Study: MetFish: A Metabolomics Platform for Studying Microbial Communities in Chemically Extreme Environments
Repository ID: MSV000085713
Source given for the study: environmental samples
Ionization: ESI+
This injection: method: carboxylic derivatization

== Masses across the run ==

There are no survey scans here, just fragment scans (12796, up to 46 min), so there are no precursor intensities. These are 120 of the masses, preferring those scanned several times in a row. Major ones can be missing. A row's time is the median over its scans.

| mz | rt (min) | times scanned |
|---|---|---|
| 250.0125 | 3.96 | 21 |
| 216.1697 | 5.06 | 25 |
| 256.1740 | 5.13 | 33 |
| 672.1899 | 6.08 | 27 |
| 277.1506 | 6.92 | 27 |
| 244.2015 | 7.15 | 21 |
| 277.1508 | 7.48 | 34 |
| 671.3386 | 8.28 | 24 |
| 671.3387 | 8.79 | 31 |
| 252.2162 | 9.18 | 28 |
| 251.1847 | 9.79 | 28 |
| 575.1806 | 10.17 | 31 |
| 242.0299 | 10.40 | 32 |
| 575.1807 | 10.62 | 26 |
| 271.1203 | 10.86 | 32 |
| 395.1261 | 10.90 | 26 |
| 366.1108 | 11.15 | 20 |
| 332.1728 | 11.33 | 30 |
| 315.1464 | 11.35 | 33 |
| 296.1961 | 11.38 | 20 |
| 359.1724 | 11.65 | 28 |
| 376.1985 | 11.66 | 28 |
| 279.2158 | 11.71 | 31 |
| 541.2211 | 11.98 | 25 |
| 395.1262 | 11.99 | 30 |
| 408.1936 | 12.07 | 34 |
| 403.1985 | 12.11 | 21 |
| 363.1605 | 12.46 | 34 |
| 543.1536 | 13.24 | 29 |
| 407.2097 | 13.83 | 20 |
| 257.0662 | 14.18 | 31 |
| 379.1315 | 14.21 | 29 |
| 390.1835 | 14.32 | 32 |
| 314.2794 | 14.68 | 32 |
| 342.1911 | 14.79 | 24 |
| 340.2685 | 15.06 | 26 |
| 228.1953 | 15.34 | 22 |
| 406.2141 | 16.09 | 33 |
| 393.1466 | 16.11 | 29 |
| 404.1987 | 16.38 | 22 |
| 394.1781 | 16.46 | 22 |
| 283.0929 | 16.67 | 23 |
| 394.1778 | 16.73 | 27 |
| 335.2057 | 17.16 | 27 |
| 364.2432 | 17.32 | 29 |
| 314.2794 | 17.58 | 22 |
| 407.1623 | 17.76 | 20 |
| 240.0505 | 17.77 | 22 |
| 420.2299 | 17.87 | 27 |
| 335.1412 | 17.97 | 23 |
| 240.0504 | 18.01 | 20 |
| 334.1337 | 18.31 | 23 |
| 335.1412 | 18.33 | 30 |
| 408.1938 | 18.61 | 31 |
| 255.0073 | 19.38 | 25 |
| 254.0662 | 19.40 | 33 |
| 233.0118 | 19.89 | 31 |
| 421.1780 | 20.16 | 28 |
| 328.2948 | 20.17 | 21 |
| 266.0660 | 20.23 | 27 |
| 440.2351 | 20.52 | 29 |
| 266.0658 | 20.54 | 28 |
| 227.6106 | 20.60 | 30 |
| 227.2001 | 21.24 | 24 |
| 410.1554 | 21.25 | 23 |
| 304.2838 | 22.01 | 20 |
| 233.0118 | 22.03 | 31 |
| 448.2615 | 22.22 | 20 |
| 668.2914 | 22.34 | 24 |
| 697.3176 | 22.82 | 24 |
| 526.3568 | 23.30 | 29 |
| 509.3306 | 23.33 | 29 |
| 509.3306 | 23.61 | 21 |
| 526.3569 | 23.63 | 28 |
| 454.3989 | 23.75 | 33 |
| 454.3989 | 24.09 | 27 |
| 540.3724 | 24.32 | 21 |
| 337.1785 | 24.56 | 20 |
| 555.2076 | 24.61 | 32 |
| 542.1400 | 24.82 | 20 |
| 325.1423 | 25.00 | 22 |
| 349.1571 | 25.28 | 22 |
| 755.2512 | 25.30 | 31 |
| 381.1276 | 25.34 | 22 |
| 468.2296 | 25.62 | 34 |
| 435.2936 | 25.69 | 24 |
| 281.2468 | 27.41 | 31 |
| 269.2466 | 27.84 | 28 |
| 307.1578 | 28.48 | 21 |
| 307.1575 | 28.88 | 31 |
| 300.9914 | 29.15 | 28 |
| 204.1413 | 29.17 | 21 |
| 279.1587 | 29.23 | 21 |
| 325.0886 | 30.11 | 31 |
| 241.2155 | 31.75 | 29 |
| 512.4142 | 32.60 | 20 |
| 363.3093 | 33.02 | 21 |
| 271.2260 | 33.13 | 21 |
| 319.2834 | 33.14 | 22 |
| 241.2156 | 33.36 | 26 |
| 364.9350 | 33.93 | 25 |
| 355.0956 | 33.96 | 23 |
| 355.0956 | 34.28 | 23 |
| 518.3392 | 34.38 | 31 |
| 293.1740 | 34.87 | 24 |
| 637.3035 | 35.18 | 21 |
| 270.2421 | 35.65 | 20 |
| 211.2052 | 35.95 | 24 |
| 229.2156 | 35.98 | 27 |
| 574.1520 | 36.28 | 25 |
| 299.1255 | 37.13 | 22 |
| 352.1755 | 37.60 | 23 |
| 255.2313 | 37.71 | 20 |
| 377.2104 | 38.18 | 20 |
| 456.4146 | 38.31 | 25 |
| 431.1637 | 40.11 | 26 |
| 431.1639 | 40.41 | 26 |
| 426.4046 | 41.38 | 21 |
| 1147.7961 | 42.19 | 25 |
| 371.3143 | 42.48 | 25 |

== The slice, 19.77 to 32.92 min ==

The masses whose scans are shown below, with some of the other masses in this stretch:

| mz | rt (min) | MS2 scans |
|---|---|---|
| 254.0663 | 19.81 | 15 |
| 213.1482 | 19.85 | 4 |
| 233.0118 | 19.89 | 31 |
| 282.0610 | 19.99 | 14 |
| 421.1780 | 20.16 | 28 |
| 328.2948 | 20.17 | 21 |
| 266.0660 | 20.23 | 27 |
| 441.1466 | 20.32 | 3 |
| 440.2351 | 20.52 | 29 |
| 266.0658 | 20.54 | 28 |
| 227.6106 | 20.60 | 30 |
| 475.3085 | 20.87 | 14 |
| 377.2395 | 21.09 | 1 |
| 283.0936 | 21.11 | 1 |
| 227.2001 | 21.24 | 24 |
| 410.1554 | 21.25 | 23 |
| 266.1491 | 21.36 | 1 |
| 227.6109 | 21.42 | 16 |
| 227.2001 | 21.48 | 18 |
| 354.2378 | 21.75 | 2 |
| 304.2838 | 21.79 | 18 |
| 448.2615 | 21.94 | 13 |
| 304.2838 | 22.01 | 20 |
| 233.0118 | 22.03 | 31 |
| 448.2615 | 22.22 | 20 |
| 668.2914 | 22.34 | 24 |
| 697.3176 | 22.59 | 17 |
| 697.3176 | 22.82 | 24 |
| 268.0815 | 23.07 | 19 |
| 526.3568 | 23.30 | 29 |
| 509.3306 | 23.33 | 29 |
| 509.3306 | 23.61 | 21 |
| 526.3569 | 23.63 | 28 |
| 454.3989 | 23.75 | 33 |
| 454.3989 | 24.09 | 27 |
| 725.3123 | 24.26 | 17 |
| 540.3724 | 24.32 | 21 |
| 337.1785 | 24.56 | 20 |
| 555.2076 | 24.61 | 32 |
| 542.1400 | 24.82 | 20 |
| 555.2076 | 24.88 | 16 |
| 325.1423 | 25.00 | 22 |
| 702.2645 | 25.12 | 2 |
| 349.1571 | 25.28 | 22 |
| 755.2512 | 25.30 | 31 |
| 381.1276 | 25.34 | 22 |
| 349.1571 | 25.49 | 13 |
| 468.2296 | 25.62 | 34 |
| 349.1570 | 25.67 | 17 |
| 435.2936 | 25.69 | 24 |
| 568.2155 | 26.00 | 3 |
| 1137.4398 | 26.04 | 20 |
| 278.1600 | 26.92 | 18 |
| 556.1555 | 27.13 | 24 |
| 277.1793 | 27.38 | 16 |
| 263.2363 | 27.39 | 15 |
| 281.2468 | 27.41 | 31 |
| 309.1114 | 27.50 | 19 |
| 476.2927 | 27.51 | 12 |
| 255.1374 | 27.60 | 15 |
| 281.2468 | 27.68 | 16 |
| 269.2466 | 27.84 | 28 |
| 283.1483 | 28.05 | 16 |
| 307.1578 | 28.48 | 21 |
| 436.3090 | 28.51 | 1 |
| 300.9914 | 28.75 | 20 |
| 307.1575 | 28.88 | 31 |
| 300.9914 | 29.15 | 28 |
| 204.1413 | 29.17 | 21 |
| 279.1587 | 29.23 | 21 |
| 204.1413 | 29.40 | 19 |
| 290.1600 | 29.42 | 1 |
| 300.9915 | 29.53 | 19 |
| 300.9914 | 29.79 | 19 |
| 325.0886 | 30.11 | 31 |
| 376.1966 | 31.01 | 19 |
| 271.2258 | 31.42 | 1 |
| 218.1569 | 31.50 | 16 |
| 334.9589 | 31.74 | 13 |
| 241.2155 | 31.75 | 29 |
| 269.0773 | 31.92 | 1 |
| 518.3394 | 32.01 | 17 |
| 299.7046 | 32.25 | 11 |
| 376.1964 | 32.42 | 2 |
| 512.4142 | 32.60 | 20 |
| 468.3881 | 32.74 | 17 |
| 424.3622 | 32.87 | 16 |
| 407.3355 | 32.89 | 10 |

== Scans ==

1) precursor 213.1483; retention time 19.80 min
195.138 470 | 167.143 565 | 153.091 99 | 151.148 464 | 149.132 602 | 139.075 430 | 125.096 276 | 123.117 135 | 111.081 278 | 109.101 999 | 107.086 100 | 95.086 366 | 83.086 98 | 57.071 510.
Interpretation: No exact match. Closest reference: 2-((1S)-1-Hydroxypentyl)-4-methoxy-2,3-dihydropyran-6-one, CCCCC(O)C1CC(OC)=CC(=O)O1 ([M+H]+ 215.1278), shifted by -1.9793 (+CH2 -O). Formula C12H20O3, [M+H]+. Treat the relationship as a lead only.
Peak assignments:
  m/z 57.071 C4H9+
  m/z 83.086 C6H11+
  m/z 95.086 C7H11+
  m/z 107.086 C8H11+
  m/z 109.101 C8H13+
  m/z 111.081 C7H11O+
  m/z 139.075 C8H11O2+
  m/z 149.132 C11H17+
  m/z 151.148 C11H19+
  m/z 167.143 C11H19O+
  m/z 195.138 C12H19O2+

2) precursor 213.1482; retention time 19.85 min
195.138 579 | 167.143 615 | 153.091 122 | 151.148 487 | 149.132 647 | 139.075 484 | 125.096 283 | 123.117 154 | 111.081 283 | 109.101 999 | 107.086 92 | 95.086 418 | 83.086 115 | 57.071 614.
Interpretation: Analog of 2-((1S)-1-Hydroxypentyl)-4-methoxy-2,3-dihydropyran-6-one (CCCCC(O)C1CC(OC)=CC(=O)O1); mass difference -1.9793, +CH2 -O. Likely C12H20O3, observed as [M+H]+. The formula is firmer than the structure.
Peak assignments:
  m/z 57.071 C4H9+
  m/z 83.086 C6H11+
  m/z 95.086 C7H11+
  m/z 107.086 C8H11+
  m/z 109.101 C8H13+
  m/z 111.081 C7H11O+
  m/z 139.075 C8H11O2+
  m/z 149.132 C11H17+
  m/z 151.148 C11H19+
  m/z 167.143 C11H19O+
  m/z 195.138 C12H19O2+

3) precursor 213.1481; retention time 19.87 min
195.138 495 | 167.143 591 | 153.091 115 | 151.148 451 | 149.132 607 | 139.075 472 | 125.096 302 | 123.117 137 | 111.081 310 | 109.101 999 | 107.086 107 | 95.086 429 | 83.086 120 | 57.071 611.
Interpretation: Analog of 2-((1S)-1-Hydroxypentyl)-4-methoxy-2,3-dihydropyran-6-one (CCCCC(O)C1CC(OC)=CC(=O)O1); mass difference -1.9793, +CH2 -O. So [M+H]+ of C12H20O3. The scaffold is a hypothesis.
Peak assignments:
  m/z 57.071 C4H9+
  m/z 83.086 C6H11+
  m/z 95.086 C7H11+
  m/z 107.086 C8H11+
  m/z 109.101 C8H13+
  m/z 111.081 C7H11O+
  m/z 139.075 C8H11O2+
  m/z 149.132 C11H17+
  m/z 151.148 C11H19+
  m/z 167.143 C11H19O+
  m/z 195.138 C12H19O2+

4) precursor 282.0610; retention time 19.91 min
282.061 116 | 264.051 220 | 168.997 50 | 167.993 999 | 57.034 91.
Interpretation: Likely formula C13H15NO2S2 ([M+H]+, ion C13H16NO2S2+). Estimated probability 0.94.
Peak assignments:
  m/z 57.034 C3H5O+
  m/z 167.993 C7H6NS2+
  m/z 282.061 C13H16NO2S2+ precursor

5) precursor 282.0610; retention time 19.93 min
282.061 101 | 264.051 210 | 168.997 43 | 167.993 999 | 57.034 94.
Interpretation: Likely formula C13H15NO2S2 ([M+H]+, ion C13H16NO2S2+). Estimated probability 0.94. Class: Benzothiazoles.
Peak assignments:
  m/z 57.034 C3H5O+
  m/z 167.993 C7H6NS2+
  m/z 282.061 C13H16NO2S2+ precursor

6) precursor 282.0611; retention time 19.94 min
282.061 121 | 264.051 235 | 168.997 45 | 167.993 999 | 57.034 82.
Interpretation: Likely formula C13H15NO2S2 ([M+H]+, ion C13H16NO2S2+). Estimated probability 0.94. Class: Benzothiazoles.
Peak assignments:
  m/z 57.034 C3H5O+
  m/z 167.993 C7H6NS2+
  m/z 282.061 C13H16NO2S2+ precursor

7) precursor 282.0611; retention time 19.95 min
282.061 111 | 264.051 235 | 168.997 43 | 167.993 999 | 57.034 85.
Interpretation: Likely formula C13H15NO2S2 ([M+H]+, ion C13H16NO2S2+). Estimated probability 0.94. Class: Benzothiazoles.
Peak assignments:
  m/z 57.034 C3H5O+
  m/z 167.993 C7H6NS2+
  m/z 264.051 C13H14NOS2+
  m/z 282.061 C13H16NO2S2+ precursor

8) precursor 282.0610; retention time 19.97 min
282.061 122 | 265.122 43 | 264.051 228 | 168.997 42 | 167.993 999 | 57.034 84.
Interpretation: Likely formula C13H15NO2S2 ([M+H]+, ion C13H16NO2S2+). Estimated probability 0.94. Class: Benzothiazoles.
Peak assignments:
  m/z 57.034 C3H5O+
  m/z 167.993 C7H6NS2+
  m/z 264.051 C13H14NOS2+
  m/z 282.061 C13H16NO2S2+ precursor

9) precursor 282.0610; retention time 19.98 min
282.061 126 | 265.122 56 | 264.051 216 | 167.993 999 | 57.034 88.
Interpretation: Likely formula C13H15NO2S2 ([M+H]+, ion C13H16NO2S2+). Estimated probability 0.94. Class: Benzothiazoles.
Peak assignments:
  m/z 57.034 C3H5O+
  m/z 167.993 C7H6NS2+
  m/z 264.051 C13H14NOS2+
  m/z 282.061 C13H16NO2S2+ precursor

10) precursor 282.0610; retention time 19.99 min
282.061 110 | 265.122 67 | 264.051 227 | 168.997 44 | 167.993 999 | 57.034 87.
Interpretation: Likely formula C13H15NO2S2 ([M+H]+, ion C13H16NO2S2+). Estimated probability 0.94. Class: Benzothiazoles.
Peak assignments:
  m/z 57.034 C3H5O+
  m/z 167.993 C7H6NS2+
  m/z 282.061 C13H16NO2S2+ precursor

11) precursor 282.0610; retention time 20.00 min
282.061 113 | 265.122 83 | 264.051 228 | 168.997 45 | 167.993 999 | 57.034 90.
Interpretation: Likely formula C13H15NO2S2 ([M+H]+, ion C13H16NO2S2+). Estimated probability 0.94. Class: Benzothiazoles.
Peak assignments:
  m/z 57.034 C3H5O+
  m/z 167.993 C7H6NS2+
  m/z 282.061 C13H16NO2S2+ precursor

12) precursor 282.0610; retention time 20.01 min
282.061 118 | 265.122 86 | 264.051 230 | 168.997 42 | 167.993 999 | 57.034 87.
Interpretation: Likely formula C13H15NO2S2 ([M+H]+, ion C13H16NO2S2+). Estimated probability 0.94. Class: Benzothiazoles.
Peak assignments:
  m/z 57.034 C3H5O+
  m/z 167.993 C7H6NS2+
  m/z 264.051 C13H14NOS2+
  m/z 282.061 C13H16NO2S2+ precursor

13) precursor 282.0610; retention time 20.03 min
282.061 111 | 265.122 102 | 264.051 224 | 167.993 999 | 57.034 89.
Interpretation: Likely formula C13H15NO2S2 ([M+H]+, ion C13H16NO2S2+). Estimated probability 0.94. Class: Benzothiazoles.
Peak assignments:
  m/z 57.034 C3H5O+
  m/z 167.993 C7H6NS2+
  m/z 264.051 C13H14NOS2+
  m/z 282.061 C13H16NO2S2+ precursor

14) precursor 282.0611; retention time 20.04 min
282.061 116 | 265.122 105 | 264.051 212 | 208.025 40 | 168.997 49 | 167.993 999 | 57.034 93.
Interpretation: Likely formula C13H15NO2S2 ([M+H]+, ion C13H16NO2S2+). Estimated probability 0.94. Class: Benzothiazoles.
Peak assignments:
  m/z 57.034 C3H5O+
  m/z 167.993 C7H6NS2+
  m/z 208.025 C10H10NS2+
  m/z 264.051 C13H14NOS2+
  m/z 282.061 C13H16NO2S2+ precursor

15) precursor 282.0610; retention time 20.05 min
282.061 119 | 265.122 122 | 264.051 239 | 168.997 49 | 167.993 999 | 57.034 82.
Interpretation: Likely formula C13H15NO2S2 ([M+H]+, ion C13H16NO2S2+). Estimated probability 0.94.
Peak assignments:
  m/z 57.034 C3H5O+
  m/z 167.993 C7H6NS2+
  m/z 282.061 C13H16NO2S2+ precursor

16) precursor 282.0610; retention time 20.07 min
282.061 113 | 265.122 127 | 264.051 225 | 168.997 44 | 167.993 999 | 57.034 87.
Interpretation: Likely formula C13H15NO2S2 ([M+H]+, ion C13H16NO2S2+). Estimated probability 0.94. Class: Benzothiazoles.
Peak assignments:
  m/z 57.034 C3H5O+
  m/z 167.993 C7H6NS2+
  m/z 282.061 C13H16NO2S2+ precursor

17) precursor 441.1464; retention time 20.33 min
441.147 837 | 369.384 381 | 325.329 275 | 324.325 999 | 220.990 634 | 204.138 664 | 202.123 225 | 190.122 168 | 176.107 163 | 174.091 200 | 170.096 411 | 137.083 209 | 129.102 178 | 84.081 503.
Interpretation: Fragments with one fitting formula: 170.096 C12H12N+, 84.081 C5H10N+. Commonly read as 84.081 (lysine or pipecolate immonium), though other structures fit. No formula scored well. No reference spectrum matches.

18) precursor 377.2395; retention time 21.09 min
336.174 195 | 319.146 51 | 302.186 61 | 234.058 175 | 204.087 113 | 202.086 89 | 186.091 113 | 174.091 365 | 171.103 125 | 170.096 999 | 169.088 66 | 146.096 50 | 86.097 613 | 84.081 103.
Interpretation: Fragments with one fitting formula: 170.096 C12H12N+, 86.097 C5H12N+, 84.081 C5H10N+. No formula scored well. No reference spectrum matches.

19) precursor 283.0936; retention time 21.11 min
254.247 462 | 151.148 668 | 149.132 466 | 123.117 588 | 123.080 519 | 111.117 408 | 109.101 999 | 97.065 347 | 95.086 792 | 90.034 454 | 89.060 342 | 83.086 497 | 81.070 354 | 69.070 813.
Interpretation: Fragments with one fitting formula: 123.117 C9H15+, 123.080 C8H11O+, 111.117 C8H15+, 109.101 C8H13+, 97.065 C6H9O+, 95.086 C7H11+, 90.034 C6H4N+, 89.060 C4H9O2+, 83.086 C6H11+, 81.070 C6H9+, 69.070 C5H9+. Commonly read as 89.060 (polyethylene glycol unit), though other structures fit. No formula scored well. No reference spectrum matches.

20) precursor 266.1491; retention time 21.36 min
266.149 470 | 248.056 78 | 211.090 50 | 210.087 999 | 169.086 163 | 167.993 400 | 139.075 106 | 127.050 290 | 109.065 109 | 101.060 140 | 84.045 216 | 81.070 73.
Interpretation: Precursor loses C4H8 to 210.087. Fragments with one fitting formula: 127.050 C5H7N2O2+, 109.065 C7H9O+, 101.060 C5H9O2+, 84.045 C4H6NO+, 81.070 C6H9+. Commonly read as 84.045 (glutamate or glutamine fragment), though other structures fit. No formula scored well. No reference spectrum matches.

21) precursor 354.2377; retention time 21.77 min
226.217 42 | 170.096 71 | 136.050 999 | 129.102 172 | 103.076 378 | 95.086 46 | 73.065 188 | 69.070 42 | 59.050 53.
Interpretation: Fragments with one fitting formula: 136.050 C6H6N3O+, 129.102 C6H13N2O+, 103.076 C5H11O2+, 73.065 C4H9O+, 59.050 C3H7O+. No formula scored well. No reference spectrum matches.

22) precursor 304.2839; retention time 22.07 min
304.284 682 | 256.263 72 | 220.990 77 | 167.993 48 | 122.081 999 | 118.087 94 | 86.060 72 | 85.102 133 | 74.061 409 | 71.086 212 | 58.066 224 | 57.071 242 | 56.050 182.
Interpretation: Tentatively N,N-bis(2-hydroxyethyl)tridecan-1-amine oxide, CCCCCCCCCCCCC[N+]([O-])(CCO)CCO or a related isomer (C17H37NO3, [M+H]+). Estimated probability 0.51.
Possible structures for C17H37NO3 [M+H]+ (probability):
  38% N,N-bis(2-hydroxyethyl)tridecan-1-amine oxide, CCCCCCCCCCCCC[N+]([O-])(CCO)CCO
  3% CCCCCCCCCCCC(C)[N+]([O-])(CCO)CCO (in silico)
  59% other
Peak assignments:
  m/z 56.050 C3H6N+
  m/z 57.071 C4H9+
  m/z 58.066 C3H8N+
  m/z 71.086 C5H11+
  m/z 74.061 C3H8NO+
  m/z 85.102 C6H13+
  m/z 86.060 C4H8NO+
  m/z 118.087 C5H12NO2+
  m/z 122.081 C4H12NO3+
  m/z 304.284 C17H38NO3+ precursor

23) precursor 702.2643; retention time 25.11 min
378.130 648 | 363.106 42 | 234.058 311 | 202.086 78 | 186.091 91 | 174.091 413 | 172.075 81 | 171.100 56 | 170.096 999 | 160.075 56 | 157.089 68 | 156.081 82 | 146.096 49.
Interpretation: Fragments with one fitting formula: 156.081 C11H10N+. No formula scored well. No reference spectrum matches.

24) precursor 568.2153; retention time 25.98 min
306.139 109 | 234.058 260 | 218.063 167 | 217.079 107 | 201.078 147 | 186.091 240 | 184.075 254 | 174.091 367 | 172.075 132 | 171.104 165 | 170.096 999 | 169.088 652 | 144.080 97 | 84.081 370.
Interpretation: Fragments with one fitting formula: 84.081 C5H10N+. Commonly read as 84.081 (lysine or pipecolate immonium), though other structures fit. No formula scored well. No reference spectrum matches.

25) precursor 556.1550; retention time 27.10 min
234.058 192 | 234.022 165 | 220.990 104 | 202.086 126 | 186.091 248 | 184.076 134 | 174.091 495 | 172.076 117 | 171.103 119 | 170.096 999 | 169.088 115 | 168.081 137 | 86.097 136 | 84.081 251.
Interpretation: Ion formula probably C27H30N3O6S2+. Estimated probability 0.81. Class: Naphthalenes.
Peak assignments:
  m/z 84.081 C5H10N+
  m/z 86.097 C5H12N+
  m/z 169.088 C12H11N+•
  m/z 170.096 C12H12N+
  m/z 172.076 C11H10NO+
  m/z 174.091 C11H12NO+
  m/z 186.091 C12H12NO+
  m/z 202.086 C12H12NO2+
  m/z 234.058 C12H12NO2S+

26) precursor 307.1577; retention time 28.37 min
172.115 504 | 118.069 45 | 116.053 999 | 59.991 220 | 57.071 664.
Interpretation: Ranked ion formulas (unconfirmed): C15H23N4OS+, score 0.83. The first would be C15H22N4OS as [M+H]+. If C15H23N4OS+: peaks explained: 172.115 C9H18NS+, 118.069 C5H12NS+, 116.053 C5H10NS+, 59.991 CH2NS+, 57.071 C4H9+. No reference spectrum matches.

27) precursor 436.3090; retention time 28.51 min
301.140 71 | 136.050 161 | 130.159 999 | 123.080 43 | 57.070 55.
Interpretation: Fragments with one fitting formula: 130.159 C8H20N+, 57.070 C4H9+. No formula scored well. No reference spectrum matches.

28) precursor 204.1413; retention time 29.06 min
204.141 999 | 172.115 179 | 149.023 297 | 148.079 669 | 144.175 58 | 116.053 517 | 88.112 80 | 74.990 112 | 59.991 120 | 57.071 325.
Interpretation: Tentatively O-methyl N,N-dibutylcarbamothioate, CCCCN(CCCC)C(=S)OC or a related isomer (C10H21NOS, [M+H]+). Estimated probability 0.51.
Possible structures for C10H21NOS [M+H]+ (probability):
  40% O-methyl N,N-dibutylcarbamothioate, CCCCN(CCCC)C(=S)OC
  60% other
Peak assignments:
  m/z 57.071 C4H9+
  m/z 59.991 CH2NS+
  m/z 74.990 C2H3OS+
  m/z 88.112 C5H14N+
  m/z 116.053 C5H10NS+
  m/z 144.175 C9H22N+
  m/z 148.079 C6H14NOS+
  m/z 172.115 C9H18NS+
  m/z 204.141 C10H22NOS+ precursor

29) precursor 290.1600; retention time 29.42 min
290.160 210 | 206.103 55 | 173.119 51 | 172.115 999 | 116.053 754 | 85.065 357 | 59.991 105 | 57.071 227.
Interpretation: Likely formula C14H27NOS2 ([M+H]+, ion C14H28NOS2+). Estimated probability 0.73.
Peak assignments:
  m/z 57.071 C4H9+
  m/z 59.991 CH2NS+
  m/z 85.065 C5H9O+
  m/z 116.053 C5H10NS+
  m/z 172.115 C9H18NS+
  m/z 206.103 C9H20NS2+
  m/z 290.160 C14H28NOS2+ precursor

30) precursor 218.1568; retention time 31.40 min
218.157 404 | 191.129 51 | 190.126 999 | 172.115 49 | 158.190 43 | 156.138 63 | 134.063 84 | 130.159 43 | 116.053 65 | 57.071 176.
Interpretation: [M+H]+ of C11H23NOS; best candidate, uncertain: O-ethyl N,N-dibutylcarbamothioate, CCCCN(CCCC)C(=S)OCC. Estimated probability 0.59. Class: Organonitrogen compounds.
Possible structures for C11H23NOS [M+H]+ (probability):
  59% O-ethyl N,N-dibutylcarbamothioate, CCCCN(CCCC)C(=S)OCC
  9% Butylate, CCSC(=O)N(CC(C)C)CC(C)C
  4% O-ethyl N,N-bis(2-methylpropyl)carbamothioate, CCOC(=S)N(CC(C)C)CC(C)C
  4% S-ethyl N,N-dibutylcarbamothioate, CCCCN(CCCC)C(=O)SCC
  24% other
Peak assignments:
  m/z 57.071 C4H9+
  m/z 116.053 C5H10NS+
  m/z 130.159 C8H20N+
  m/z 134.063 C5H12NOS+
  m/z 156.138 C9H18NO+
  m/z 158.190 C10H24N+
  m/z 172.115 C9H18NS+
  m/z 190.126 C9H20NOS+
  m/z 218.157 C11H24NOS+ precursor

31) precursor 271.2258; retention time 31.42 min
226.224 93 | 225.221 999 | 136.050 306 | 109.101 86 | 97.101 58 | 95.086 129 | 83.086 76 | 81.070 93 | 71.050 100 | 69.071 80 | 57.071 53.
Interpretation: Tentatively 5-Oxohexadecanoic acid, CCCCCCCCCCCC(=O)CCCC(=O)O or a related isomer (C16H30O3, [M+H]+). Estimated probability 0.51. Class: Fatty Acyls.
Peak assignments:
  m/z 57.071 C4H9+
  m/z 69.071 C5H9+
  m/z 71.050 C4H7O+
  m/z 81.070 C6H9+
  m/z 83.086 C6H11+
  m/z 95.086 C7H11+
  m/z 97.101 C7H13+
  m/z 109.101 C8H13+
  m/z 225.221 C15H29O+

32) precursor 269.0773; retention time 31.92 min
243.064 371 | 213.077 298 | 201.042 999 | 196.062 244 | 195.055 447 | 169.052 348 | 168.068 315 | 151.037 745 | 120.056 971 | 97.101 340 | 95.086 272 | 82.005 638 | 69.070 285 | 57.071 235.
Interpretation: Reads as calcium adduct ion (CaC8H18N2O4Na+). Estimated probability 0.54.

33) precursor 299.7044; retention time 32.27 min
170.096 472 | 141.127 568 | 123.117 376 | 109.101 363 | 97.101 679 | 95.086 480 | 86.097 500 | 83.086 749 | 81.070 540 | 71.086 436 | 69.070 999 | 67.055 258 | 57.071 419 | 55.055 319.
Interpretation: Fragments with one fitting formula: 97.101 C7H13+, 95.086 C7H11+, 86.097 C5H12N+, 83.086 C6H11+, 81.070 C6H9+, 71.086 C5H11+, 69.070 C5H9+, 67.055 C5H7+, 57.071 C4H9+, 55.055 C4H7+. Commonly read as 86.097 (leucine or isoleucine immonium), though other structures fit. No formula scored well. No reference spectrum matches.

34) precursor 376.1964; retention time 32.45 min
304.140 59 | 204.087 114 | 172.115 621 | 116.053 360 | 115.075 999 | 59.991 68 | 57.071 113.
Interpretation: Fragments with one fitting formula: 115.075 C6H11O2+, 57.071 C4H9+. No formula scored well. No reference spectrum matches.

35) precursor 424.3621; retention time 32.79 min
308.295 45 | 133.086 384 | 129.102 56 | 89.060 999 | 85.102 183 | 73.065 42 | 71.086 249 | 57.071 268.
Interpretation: Tentatively Laureth-5, CCCCCCCCCCCCOCCOCCOCCOCCOCCO or a related isomer (C22H46O6, [M+NH4]+). Estimated probability 0.55. Class: Organooxygen compounds.
Peak assignments:
  m/z 57.071 C4H9+
  m/z 71.086 C5H11+
  m/z 73.065 C4H9O+
  m/z 85.102 C6H13+
  m/z 308.295 C20H38NO+

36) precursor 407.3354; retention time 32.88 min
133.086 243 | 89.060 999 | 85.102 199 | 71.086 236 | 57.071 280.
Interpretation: Comes out with scan 35, and the two masses fit one molecule, C22H46O6, as [M+NH4]+ there and [M+H]+ here. C22H46O6, seen as [M+H]+. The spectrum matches Laureth-5, CCCCCCCCCCCCOCCOCCOCCOCCOCCO (MSI level 2). Chain isomers are possible. Class: Organic oxygen compounds > Organooxygen compounds.
Peak assignments:
  m/z 57.071 C4H9+
  m/z 71.086 C5H11+
  m/z 85.102 C6H13+

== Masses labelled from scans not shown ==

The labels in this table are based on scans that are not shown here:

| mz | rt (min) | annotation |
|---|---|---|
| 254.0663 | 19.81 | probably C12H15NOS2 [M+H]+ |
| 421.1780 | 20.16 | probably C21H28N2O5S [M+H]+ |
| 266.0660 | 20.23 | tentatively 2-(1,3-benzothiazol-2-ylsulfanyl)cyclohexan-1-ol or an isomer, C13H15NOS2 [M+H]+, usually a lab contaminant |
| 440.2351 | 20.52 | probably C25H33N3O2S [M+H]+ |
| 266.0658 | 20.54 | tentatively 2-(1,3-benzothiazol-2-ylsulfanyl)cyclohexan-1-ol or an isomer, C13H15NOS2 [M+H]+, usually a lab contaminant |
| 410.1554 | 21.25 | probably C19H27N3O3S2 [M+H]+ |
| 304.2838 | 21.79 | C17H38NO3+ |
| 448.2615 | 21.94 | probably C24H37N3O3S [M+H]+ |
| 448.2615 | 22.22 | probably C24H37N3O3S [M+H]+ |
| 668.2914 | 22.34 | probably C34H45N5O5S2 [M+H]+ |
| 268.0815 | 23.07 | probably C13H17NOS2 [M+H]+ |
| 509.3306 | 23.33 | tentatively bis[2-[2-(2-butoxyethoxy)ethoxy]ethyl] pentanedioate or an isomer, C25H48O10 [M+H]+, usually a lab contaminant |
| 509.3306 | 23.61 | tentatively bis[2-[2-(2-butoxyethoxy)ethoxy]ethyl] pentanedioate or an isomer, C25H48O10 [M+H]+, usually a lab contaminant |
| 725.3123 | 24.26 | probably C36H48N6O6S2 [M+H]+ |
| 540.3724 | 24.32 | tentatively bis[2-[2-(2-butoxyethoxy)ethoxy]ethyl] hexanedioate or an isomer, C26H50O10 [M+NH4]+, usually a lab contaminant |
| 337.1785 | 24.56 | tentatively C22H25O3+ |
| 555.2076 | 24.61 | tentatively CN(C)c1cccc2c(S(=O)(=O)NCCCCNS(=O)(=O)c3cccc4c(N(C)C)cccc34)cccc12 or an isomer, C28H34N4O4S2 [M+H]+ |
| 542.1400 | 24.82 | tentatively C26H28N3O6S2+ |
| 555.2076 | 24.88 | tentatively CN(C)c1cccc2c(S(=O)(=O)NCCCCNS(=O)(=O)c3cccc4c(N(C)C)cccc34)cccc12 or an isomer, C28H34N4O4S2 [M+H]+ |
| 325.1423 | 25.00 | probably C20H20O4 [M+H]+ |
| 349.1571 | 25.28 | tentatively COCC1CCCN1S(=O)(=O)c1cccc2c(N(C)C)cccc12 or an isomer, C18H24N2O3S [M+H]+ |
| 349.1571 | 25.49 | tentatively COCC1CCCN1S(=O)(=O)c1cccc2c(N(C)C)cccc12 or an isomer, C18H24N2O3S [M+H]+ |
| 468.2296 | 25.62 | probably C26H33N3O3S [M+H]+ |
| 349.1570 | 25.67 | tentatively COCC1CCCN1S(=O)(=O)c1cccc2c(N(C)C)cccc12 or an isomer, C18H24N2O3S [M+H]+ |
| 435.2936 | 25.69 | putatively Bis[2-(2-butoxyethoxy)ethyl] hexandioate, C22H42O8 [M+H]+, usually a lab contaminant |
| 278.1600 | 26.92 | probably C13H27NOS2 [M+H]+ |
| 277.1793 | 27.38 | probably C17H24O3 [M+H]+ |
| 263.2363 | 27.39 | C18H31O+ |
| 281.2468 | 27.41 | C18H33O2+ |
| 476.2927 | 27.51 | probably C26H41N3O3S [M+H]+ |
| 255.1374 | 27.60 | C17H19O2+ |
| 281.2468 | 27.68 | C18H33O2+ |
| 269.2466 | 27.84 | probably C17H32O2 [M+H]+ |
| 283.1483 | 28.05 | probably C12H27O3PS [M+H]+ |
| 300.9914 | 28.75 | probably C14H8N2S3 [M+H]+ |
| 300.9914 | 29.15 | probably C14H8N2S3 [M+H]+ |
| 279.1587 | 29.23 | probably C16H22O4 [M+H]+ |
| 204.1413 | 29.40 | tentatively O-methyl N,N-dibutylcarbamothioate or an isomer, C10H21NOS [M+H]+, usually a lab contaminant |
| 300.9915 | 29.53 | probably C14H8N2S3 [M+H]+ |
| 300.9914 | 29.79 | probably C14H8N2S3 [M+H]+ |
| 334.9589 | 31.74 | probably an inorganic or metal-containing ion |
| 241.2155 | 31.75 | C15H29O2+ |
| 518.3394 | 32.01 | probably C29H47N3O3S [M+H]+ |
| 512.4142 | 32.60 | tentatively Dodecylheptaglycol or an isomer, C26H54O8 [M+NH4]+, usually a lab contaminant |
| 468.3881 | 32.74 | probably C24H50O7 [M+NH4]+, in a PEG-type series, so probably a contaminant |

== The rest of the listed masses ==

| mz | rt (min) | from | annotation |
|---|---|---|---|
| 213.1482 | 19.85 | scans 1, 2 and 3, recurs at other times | probably C12H20O3 [M+H]+ (perhaps background, or a peak's tail) |
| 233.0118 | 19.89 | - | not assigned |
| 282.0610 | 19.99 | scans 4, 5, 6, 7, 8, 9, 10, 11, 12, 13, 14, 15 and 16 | probably C13H15NO2S2 [M+H]+ |
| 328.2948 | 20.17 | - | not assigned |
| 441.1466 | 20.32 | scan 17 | not assigned |
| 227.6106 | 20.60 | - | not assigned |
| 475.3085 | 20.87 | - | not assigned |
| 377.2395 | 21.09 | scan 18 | not assigned |
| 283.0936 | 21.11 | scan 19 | not assigned |
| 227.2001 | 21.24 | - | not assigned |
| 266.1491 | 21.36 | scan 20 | not assigned |
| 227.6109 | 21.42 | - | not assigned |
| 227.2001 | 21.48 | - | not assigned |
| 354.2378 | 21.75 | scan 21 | not assigned |
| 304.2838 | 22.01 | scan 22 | tentatively N,N-bis(2-hydroxyethyl)tridecan-1-amine oxide or an isomer, C17H37NO3 [M+H]+, usually a lab contaminant |
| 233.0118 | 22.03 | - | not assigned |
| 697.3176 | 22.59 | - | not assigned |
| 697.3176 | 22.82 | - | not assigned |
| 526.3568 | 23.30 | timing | probably [M+NH4]+ of the molecule that gives 509.3306 (C25H48O10), usually a lab contaminant |
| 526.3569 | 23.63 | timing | probably [M+NH4]+ of the molecule that gives 509.3306 (C25H48O10), usually a lab contaminant |
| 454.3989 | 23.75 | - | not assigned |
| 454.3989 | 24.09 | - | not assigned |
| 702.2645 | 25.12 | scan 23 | not assigned |
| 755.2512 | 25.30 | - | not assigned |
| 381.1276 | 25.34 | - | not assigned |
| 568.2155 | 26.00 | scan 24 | not assigned |
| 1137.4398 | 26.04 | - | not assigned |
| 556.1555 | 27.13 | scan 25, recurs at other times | tentatively C27H30N3O6S2+ (perhaps background, or a peak's tail) |
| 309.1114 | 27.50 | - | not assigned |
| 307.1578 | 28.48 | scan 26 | not assigned |
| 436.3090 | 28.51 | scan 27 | not assigned |
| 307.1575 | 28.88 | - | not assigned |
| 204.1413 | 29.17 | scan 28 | tentatively O-methyl N,N-dibutylcarbamothioate or an isomer, C10H21NOS [M+H]+, usually a lab contaminant |
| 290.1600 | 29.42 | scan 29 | probably C14H27NOS2 [M+H]+ |
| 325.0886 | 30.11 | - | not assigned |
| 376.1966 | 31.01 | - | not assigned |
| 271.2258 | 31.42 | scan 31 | tentatively 5-Oxohexadecanoic acid or an isomer, C16H30O3 [M+H]+ |
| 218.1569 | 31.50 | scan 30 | tentatively O-ethyl N,N-dibutylcarbamothioate, C11H23NOS [M+H]+ |
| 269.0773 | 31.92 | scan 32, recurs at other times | probably a calcium adduct ion (perhaps background, or a peak's tail) |
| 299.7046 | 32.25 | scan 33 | not assigned |
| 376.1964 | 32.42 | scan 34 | not assigned |
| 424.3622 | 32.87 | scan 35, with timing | probably [M+NH4]+ of the molecule that gives 407.3355 (putatively Laureth-5 or an isomer), usually a lab contaminant |
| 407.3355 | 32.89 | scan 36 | putatively Laureth-5 or an isomer, C22H46O6 [M+H]+, usually a lab contaminant |

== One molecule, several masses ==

- At 23.33 min, 2 masses probably come from one molecule, tentatively bis[2-[2-(2-butoxyethoxy)ethoxy]ethyl] pentanedioate or an isomer (C25H48O10), usually a lab contaminant: 509.3306 [M+H]+ and 526.3568 [M+NH4]+.
- At 23.61 min, 2 masses probably come from one molecule, tentatively bis[2-[2-(2-butoxyethoxy)ethoxy]ethyl] pentanedioate or an isomer (C25H48O10), usually a lab contaminant: 509.3306 [M+H]+ and 526.3569 [M+NH4]+.
- At 32.89 min, 2 masses probably come from one molecule, putatively Laureth-5 or an isomer (C22H46O6), usually a lab contaminant: 407.3355 [M+H]+ and 424.3622 [M+NH4]+.